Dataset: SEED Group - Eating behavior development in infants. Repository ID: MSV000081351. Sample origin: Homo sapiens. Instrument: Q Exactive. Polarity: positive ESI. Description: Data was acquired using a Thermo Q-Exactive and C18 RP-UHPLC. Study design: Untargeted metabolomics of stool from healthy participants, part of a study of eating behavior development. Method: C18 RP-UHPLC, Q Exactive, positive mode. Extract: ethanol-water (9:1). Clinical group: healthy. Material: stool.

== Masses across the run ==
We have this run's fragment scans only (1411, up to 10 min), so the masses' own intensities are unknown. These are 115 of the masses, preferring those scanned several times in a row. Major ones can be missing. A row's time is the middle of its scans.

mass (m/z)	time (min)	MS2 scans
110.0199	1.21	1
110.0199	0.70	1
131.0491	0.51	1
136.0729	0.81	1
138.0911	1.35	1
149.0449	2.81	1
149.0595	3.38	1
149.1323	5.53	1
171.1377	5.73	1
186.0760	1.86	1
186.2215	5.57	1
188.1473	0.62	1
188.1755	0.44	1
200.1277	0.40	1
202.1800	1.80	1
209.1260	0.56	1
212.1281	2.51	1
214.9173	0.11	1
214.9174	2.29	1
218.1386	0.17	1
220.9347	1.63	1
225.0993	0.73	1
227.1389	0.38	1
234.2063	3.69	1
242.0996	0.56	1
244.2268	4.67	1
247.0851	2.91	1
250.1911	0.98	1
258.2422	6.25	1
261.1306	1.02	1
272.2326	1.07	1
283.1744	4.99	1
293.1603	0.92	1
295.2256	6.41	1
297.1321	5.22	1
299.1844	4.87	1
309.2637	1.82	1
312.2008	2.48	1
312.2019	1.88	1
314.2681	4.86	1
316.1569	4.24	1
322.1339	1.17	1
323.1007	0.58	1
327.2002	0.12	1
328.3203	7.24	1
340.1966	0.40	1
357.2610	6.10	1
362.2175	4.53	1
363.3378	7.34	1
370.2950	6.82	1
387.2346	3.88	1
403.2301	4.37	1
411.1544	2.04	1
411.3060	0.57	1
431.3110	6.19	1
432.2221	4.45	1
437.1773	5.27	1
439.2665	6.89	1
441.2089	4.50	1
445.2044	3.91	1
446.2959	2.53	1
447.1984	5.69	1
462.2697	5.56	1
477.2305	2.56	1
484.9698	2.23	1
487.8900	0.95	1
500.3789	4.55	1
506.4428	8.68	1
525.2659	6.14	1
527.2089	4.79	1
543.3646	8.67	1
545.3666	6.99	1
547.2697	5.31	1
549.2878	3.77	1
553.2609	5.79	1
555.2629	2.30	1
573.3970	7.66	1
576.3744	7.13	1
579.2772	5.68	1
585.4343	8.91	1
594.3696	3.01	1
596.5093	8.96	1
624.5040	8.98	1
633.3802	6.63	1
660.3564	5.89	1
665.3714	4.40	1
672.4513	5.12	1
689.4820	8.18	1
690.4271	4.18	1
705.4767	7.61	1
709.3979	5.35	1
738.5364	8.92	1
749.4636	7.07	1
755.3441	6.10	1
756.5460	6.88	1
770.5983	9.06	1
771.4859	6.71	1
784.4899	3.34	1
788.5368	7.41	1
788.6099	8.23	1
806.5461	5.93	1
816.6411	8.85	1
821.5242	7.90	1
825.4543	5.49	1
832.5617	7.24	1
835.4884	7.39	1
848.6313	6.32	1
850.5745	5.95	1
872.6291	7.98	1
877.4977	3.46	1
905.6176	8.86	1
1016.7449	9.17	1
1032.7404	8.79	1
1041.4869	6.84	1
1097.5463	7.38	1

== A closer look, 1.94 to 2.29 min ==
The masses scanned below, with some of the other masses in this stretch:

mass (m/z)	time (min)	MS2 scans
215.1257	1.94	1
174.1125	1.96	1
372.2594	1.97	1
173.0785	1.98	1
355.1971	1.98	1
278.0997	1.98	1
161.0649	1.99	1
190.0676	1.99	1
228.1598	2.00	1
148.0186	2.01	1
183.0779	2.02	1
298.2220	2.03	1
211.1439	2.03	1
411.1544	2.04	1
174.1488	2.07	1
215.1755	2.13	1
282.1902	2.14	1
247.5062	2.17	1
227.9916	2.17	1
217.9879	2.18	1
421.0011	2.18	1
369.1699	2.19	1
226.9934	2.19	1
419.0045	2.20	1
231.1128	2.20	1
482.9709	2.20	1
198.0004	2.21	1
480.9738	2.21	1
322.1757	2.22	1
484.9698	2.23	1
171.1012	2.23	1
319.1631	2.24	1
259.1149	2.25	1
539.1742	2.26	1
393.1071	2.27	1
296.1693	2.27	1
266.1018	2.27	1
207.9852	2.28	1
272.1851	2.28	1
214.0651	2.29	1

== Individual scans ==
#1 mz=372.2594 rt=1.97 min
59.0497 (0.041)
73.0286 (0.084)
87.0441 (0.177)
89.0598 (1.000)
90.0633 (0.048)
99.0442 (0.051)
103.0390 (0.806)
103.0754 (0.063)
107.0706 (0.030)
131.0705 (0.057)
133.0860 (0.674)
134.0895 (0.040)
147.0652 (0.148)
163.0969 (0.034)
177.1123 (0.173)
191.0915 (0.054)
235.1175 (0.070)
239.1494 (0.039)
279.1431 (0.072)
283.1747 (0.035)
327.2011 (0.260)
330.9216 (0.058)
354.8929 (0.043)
C16H38NO8+; most likely C16H34O8 as [M+NH4]+. No structure assigned. Confidence 0.83.
Assigned peaks:
- 327.2011 = C14H31O8+ loss of C2H7N
- 191.0915 = C8H15O5+
- 177.1123 = C8H17O4+
- 147.0652 = C6H11O4+
- 131.0705 = C6H11O3+
- 103.0754 = C5H11O2+
- 103.0390 = C4H7O3+
- 99.0442 = C5H7O2+
- 89.0598 = C4H9O2+
- 87.0441 = C4H7O2+
- 73.0286 = C3H5O2+
- 59.0497 = C3H7O+
Ranked candidates for C16H34O8 [M+NH4]+:
- CCOCCOCCOCCOCCOCCOCCOCCO (13%)
- something else (87%)

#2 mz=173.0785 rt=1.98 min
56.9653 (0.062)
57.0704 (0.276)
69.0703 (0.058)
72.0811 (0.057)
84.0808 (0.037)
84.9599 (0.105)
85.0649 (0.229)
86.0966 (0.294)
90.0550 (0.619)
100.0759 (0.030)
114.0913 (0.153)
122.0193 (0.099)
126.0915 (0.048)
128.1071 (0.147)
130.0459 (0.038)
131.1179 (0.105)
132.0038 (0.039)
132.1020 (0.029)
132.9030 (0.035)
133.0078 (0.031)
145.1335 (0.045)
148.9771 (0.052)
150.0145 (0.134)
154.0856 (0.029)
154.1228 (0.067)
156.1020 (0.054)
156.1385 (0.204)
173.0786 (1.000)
Fragments with one fitting formula: 57.0704 C4H9+.

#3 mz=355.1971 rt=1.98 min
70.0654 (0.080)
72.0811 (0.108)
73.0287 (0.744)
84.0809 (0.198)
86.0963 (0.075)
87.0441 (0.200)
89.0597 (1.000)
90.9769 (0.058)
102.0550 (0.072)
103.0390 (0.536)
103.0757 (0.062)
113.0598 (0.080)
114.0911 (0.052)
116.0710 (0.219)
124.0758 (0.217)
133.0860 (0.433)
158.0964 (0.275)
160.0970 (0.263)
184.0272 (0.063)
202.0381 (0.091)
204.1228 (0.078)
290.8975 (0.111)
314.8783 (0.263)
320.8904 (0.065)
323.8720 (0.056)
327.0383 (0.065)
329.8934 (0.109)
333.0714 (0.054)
Ranked ion formulas (unconfirmed): C16H27N4O5+, score 0.24. Fragments with one fitting formula: 160.0970 C7H14NO3+, 158.0964 C11H12N+, 124.0758 C7H10NO+, 116.0710 C5H10NO2+, 113.0598 C6H9O2+, 103.0757 C5H11O2+, 103.0390 C4H7O3+, 102.0550 C4H8NO2+, 89.0597 C4H9O2+, 87.0441 C4H7O2+, 86.0963 C5H12N+, 84.0809 C5H10N+, 73.0287 C3H5O2+, 72.0811 C4H10N+, 70.0654 C4H8N+. Possible markers: 89.0597 (polyethylene glycol unit), 84.0809 (lysine or pipecolate immonium).

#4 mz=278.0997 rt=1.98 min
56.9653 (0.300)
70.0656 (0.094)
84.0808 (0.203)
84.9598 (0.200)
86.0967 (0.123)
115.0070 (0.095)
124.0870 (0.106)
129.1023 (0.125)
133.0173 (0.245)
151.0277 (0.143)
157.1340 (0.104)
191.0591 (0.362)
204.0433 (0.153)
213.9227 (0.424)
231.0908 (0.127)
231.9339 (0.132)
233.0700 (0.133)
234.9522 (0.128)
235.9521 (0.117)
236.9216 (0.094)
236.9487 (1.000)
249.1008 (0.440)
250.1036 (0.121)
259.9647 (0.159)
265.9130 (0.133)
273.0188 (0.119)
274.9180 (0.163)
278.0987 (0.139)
Best ion formula, uncertain: C12H17NNaO5+. This ion alone may not settle the call. Some main peaks are unassigned, so the spectrum may be mixed.

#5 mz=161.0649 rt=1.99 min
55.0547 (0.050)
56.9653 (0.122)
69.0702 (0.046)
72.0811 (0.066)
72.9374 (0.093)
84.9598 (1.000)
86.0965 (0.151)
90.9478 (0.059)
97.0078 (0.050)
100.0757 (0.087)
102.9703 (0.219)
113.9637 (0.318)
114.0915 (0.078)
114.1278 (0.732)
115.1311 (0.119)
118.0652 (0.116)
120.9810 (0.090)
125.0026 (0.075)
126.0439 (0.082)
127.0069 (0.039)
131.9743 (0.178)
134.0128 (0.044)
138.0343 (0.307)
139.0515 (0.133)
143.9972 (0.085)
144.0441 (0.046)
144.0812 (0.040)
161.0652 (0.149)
Unknown.

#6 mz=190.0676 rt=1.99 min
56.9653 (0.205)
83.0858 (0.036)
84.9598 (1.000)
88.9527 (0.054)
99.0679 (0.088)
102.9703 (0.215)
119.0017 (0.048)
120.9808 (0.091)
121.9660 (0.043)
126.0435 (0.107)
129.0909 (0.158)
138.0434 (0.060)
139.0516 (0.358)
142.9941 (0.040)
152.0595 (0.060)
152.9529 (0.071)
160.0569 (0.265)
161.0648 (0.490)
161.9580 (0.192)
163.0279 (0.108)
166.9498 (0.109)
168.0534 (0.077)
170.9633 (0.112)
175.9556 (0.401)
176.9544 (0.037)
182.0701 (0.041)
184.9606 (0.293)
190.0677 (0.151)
Losses from the precursor: CH2O to 160.0569. Fragments with one fitting formula: 129.0909 C7H13O2+.

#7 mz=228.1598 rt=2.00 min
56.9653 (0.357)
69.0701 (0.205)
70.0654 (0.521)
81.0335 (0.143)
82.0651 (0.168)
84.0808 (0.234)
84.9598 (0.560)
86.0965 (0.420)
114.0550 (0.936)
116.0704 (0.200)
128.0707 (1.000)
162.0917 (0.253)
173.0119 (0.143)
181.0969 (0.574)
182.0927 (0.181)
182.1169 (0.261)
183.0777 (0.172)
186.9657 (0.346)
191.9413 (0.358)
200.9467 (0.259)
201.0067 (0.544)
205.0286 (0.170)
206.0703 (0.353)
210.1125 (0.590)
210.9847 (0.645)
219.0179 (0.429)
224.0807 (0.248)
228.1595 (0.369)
C12H22NO3+; most likely C12H21NO3 as [M+H]+. No structure assigned.

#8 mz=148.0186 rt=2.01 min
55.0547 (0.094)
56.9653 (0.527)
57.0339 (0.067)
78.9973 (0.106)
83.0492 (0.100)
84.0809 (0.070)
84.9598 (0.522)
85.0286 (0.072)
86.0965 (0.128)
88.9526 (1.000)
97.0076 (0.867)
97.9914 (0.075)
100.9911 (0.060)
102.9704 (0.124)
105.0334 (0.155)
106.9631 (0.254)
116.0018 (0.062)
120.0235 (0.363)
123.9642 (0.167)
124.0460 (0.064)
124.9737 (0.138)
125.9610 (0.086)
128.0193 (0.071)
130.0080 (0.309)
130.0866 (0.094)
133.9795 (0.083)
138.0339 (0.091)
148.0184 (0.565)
Reads as inorganic or metal-containing ion. This scan alone may not settle the call. Confidence 0.54.

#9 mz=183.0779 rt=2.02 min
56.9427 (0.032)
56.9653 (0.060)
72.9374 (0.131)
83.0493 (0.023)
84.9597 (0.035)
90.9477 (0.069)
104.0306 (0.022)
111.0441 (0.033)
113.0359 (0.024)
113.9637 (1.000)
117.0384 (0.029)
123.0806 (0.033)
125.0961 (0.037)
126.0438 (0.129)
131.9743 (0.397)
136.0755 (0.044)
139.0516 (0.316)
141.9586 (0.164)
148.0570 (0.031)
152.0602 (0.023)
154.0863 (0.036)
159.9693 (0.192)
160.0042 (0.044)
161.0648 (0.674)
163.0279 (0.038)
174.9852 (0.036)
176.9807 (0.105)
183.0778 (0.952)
Best ion formula, uncertain: C6H16O4P+. The call may need more than this one scan. Some main peaks are unassigned, so the spectrum may be mixed.

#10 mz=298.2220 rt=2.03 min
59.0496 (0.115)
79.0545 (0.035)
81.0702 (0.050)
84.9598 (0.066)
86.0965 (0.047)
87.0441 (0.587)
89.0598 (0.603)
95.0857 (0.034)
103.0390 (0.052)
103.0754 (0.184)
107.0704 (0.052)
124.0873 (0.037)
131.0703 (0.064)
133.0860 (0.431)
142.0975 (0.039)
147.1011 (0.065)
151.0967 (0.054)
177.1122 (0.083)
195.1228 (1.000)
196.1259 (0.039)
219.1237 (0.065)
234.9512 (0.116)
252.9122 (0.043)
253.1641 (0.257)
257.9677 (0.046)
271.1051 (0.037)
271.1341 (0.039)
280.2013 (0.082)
Best ion formula, uncertain: C13H32NO6+. Confidence 0.61.
Assigned peaks:
- 253.1641 = C11H25O6+ loss of C2H7N
- 195.1228 = C8H19O5+
- 151.0967 = C6H15O4+
- 147.1011 = C7H15O3+
- 131.0703 = C6H11O3+
- 107.0704 = C4H11O3+
- 103.0754 = C5H11O2+
- 103.0390 = C4H7O3+
- 89.0598 = C4H9O2+
- 87.0441 = C4H7O2+
- 81.0702 = C6H9+
- 59.0496 = C3H7O+

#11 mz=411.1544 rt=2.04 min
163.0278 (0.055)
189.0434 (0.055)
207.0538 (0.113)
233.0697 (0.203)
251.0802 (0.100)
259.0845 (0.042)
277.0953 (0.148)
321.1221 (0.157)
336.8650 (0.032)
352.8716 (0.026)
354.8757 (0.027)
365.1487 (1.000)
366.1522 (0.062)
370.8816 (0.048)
Ranked ion formulas (unconfirmed): C14H27N4O8S+, score 0.23. Losses from the precursor: CH2O2 to 365.1487.

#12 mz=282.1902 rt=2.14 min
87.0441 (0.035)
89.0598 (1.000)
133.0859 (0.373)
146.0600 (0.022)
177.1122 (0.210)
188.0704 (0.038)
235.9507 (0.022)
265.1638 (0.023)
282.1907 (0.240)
Likely 18-Crown-6, C1COCCOCCOCCOCCOCCO1 (C12H24O6, [M+NH4]+). Confidence 0.79. Likely class: Organooxygen compounds.
Assigned peaks:
- 282.1907 = C12H28NO6+ (precursor)
- 177.1122 = C8H17O4+
- 89.0598 = C4H9O2+
Ranked candidates for C12H24O6 [M+NH4]+:
- 18-Crown-6, C1COCCOCCOCCOCCOCCO1 (79%)
- something else (21%)

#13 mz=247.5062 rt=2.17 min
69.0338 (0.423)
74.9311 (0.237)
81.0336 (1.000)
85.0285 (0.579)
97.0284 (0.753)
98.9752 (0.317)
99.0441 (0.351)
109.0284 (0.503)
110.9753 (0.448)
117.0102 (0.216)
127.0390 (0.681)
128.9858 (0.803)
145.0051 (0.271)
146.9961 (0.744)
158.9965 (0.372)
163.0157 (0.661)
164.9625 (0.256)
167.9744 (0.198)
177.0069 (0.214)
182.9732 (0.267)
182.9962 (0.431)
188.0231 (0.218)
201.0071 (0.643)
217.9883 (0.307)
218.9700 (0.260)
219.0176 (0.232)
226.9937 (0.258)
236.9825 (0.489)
No confident match or formula.

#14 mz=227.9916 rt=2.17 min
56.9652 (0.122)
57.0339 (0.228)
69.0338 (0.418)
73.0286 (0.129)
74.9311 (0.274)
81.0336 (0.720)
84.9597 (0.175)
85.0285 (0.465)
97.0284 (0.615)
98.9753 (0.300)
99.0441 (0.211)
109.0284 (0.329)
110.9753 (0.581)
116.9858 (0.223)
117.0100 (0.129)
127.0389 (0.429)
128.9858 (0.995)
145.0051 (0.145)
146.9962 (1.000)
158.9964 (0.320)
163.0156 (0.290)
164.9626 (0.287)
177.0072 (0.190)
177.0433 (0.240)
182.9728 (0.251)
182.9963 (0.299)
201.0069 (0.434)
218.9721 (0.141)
Fragments with one fitting formula: 73.0286 C3H5O2+.

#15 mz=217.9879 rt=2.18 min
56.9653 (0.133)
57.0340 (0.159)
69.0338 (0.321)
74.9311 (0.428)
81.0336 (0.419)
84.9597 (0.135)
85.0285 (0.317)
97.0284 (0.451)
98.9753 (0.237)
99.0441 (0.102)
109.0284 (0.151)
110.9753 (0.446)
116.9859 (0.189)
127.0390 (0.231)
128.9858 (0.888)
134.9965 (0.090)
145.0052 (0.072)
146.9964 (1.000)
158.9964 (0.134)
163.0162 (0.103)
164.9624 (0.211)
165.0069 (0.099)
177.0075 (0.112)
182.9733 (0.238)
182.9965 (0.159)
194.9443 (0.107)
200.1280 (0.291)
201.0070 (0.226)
Unknown.

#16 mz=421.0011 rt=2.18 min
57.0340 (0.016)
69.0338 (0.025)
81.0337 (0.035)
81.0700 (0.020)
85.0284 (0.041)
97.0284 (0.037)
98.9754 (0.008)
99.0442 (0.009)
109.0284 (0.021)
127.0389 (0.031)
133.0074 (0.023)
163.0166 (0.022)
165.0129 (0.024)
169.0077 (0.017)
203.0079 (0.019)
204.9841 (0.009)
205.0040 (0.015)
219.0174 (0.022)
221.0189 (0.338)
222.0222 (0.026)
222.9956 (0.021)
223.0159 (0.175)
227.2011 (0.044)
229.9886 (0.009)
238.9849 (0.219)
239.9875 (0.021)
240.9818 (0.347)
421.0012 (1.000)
Fragments with one fitting formula: 127.0389 C6H7O3+, 109.0284 C6H5O2+, 97.0284 C5H5O2+, 85.0284 C4H5O2+, 81.0700 C6H9+, 81.0337 C5H5O+, 69.0338 C4H5O+.

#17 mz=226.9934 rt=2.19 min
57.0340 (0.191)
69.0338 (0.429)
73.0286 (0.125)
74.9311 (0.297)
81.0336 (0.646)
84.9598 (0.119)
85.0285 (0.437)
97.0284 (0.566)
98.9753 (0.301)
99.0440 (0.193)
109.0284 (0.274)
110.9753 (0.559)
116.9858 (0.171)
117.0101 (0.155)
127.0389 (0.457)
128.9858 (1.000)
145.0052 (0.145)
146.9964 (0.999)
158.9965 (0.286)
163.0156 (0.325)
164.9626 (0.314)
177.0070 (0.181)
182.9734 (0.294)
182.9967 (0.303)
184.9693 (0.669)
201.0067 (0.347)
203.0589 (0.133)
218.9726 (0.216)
Fragments with one fitting formula: 85.0285 C4H5O2+, 73.0286 C3H5O2+.

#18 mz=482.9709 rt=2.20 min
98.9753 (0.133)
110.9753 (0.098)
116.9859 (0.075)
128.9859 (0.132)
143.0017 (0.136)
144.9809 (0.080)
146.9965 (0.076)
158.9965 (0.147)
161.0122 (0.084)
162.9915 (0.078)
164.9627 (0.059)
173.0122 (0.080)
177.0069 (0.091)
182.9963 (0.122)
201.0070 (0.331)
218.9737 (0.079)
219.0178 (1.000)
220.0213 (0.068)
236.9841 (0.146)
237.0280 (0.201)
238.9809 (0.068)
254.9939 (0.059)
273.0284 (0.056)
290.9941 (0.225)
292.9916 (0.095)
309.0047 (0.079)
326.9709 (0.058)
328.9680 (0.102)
Reads as metal adduct ion. Confidence 0.55.

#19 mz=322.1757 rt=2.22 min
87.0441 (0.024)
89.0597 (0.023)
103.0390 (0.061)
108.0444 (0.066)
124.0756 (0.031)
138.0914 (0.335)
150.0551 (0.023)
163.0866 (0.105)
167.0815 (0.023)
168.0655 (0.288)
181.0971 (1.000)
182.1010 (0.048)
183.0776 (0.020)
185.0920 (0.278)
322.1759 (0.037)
C16H24N3O4+; most likely C16H23N3O4 as [M+H]+. No structure assigned. This scan alone may not settle the call. Confidence 0.73.
Assigned peaks:
- 322.1759 = C16H24N3O4+ (precursor)
- 185.0920 = C8H13N2O3+
- 181.0971 = C9H13N2O2+
- 168.0655 = C8H10NO3+
- 163.0866 = C9H11N2O+
- 138.0914 = C8H12NO+
- 108.0444 = C6H6NO+
- 103.0390 = C4H7O3+
Ranked candidates for C16H23N3O4 [M+H]+:
- Gly-Phe-Val, CC(C)C(NC(=O)C(Cc1ccccc1)NC(=O)CN)C(=O)O (18%)
- something else (82%)

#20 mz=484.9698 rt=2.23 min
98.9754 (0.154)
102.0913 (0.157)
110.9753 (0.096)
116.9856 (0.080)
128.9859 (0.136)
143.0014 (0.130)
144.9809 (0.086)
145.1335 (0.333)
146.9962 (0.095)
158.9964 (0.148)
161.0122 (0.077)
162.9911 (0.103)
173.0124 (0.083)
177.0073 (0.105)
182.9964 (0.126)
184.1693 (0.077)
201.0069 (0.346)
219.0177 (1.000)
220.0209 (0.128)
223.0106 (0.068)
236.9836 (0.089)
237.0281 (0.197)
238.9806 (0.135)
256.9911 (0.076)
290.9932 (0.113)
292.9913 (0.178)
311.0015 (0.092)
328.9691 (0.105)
Fragments with one fitting formula: 145.1335 C7H17N2O+, 102.0913 C5H12NO+.

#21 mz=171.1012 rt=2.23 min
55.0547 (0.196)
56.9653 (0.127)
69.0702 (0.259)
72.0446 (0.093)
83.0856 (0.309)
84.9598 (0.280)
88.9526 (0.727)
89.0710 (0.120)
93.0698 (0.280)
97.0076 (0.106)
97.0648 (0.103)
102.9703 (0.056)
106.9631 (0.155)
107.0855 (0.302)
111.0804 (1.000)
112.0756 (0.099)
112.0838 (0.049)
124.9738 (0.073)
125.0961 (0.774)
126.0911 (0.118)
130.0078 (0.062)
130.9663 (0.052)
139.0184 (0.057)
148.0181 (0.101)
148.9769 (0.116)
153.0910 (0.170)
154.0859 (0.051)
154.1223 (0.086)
C9H15O3+; most likely C9H14O3 as [M+H]+. No structure assigned. Confidence 0.79.
Assigned peaks:
- 153.0910 = C9H13O2+ loss of H2O
- 125.0961 = C8H13O+ loss of CH2O2
- 111.0804 = C7H11O+ loss of C2H4O2
- 107.0855 = C8H11+ loss of CH2O2 + H2O
- 97.0648 = C6H9O+ loss of C3H6O2
- 93.0698 = C7H9+ loss of C2H6O3
- 83.0856 = C6H11+ loss of C3H4O3
- 69.0702 = C5H9+
- 55.0547 = C4H7+

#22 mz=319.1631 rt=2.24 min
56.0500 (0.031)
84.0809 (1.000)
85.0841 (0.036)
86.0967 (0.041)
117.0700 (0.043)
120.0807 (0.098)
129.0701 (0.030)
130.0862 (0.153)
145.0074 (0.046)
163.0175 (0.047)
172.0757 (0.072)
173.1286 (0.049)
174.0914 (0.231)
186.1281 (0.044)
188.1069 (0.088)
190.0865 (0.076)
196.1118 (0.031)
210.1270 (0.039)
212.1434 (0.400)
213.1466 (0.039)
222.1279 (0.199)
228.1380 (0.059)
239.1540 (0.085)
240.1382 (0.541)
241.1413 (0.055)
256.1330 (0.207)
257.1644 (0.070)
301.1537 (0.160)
Losses from the precursor: H2O to 301.1537. Fragments with one fitting formula: 130.0862 C6H12NO2+, 120.0807 C8H10N+, 84.0809 C5H10N+. Possible markers: 84.0809 (lysine or pipecolate immonium).

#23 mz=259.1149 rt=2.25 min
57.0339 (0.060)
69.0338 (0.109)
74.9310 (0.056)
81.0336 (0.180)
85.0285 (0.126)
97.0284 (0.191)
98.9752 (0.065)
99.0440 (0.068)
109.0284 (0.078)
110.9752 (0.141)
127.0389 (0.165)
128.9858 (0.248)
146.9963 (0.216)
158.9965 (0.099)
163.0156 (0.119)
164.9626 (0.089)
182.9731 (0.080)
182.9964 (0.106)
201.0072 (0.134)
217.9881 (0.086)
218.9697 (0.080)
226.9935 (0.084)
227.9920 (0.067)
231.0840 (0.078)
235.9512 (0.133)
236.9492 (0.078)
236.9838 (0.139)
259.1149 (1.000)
Ion formula C10H20NaO6+; adduct and structure open. This ion alone may not settle the call.

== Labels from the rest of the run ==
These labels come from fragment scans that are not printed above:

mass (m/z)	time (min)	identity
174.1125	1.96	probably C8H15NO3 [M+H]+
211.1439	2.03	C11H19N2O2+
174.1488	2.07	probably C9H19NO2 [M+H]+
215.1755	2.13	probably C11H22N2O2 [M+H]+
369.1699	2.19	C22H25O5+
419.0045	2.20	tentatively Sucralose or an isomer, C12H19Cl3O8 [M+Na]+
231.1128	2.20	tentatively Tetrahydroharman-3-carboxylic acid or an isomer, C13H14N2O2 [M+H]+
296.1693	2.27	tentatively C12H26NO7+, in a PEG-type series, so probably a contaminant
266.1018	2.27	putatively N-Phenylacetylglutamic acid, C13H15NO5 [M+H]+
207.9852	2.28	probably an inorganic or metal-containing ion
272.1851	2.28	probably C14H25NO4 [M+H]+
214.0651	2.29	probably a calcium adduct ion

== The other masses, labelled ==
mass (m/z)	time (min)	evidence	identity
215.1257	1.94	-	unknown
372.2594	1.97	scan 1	probably C16H34O8 [M+NH4]+
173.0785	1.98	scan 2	unknown
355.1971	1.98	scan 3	unknown
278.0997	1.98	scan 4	tentatively C12H17NNaO5+ (the spectrum may be mixed)
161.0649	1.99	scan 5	unknown
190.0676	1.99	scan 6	unknown
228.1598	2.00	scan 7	probably C12H21NO3 [M+H]+
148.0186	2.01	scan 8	probably an inorganic or metal-containing ion
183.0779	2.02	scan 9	tentatively C6H16O4P+ (the spectrum may be mixed)
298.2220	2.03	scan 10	tentatively C13H32NO6+
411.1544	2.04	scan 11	unknown
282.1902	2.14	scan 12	likely 18-Crown-6, C12H24O6 [M+NH4]+, usually a lab contaminant
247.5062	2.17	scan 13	unknown
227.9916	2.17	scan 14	unknown
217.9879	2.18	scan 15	unknown
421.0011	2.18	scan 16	unknown
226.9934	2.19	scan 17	unknown
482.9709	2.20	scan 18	probably a metal adduct ion
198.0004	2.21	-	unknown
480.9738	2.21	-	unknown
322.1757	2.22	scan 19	probably C16H23N3O4 [M+H]+
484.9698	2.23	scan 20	unknown
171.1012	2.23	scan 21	probably C9H14O3 [M+H]+
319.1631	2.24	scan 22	unknown
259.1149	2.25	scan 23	probably C10H20NaO6+
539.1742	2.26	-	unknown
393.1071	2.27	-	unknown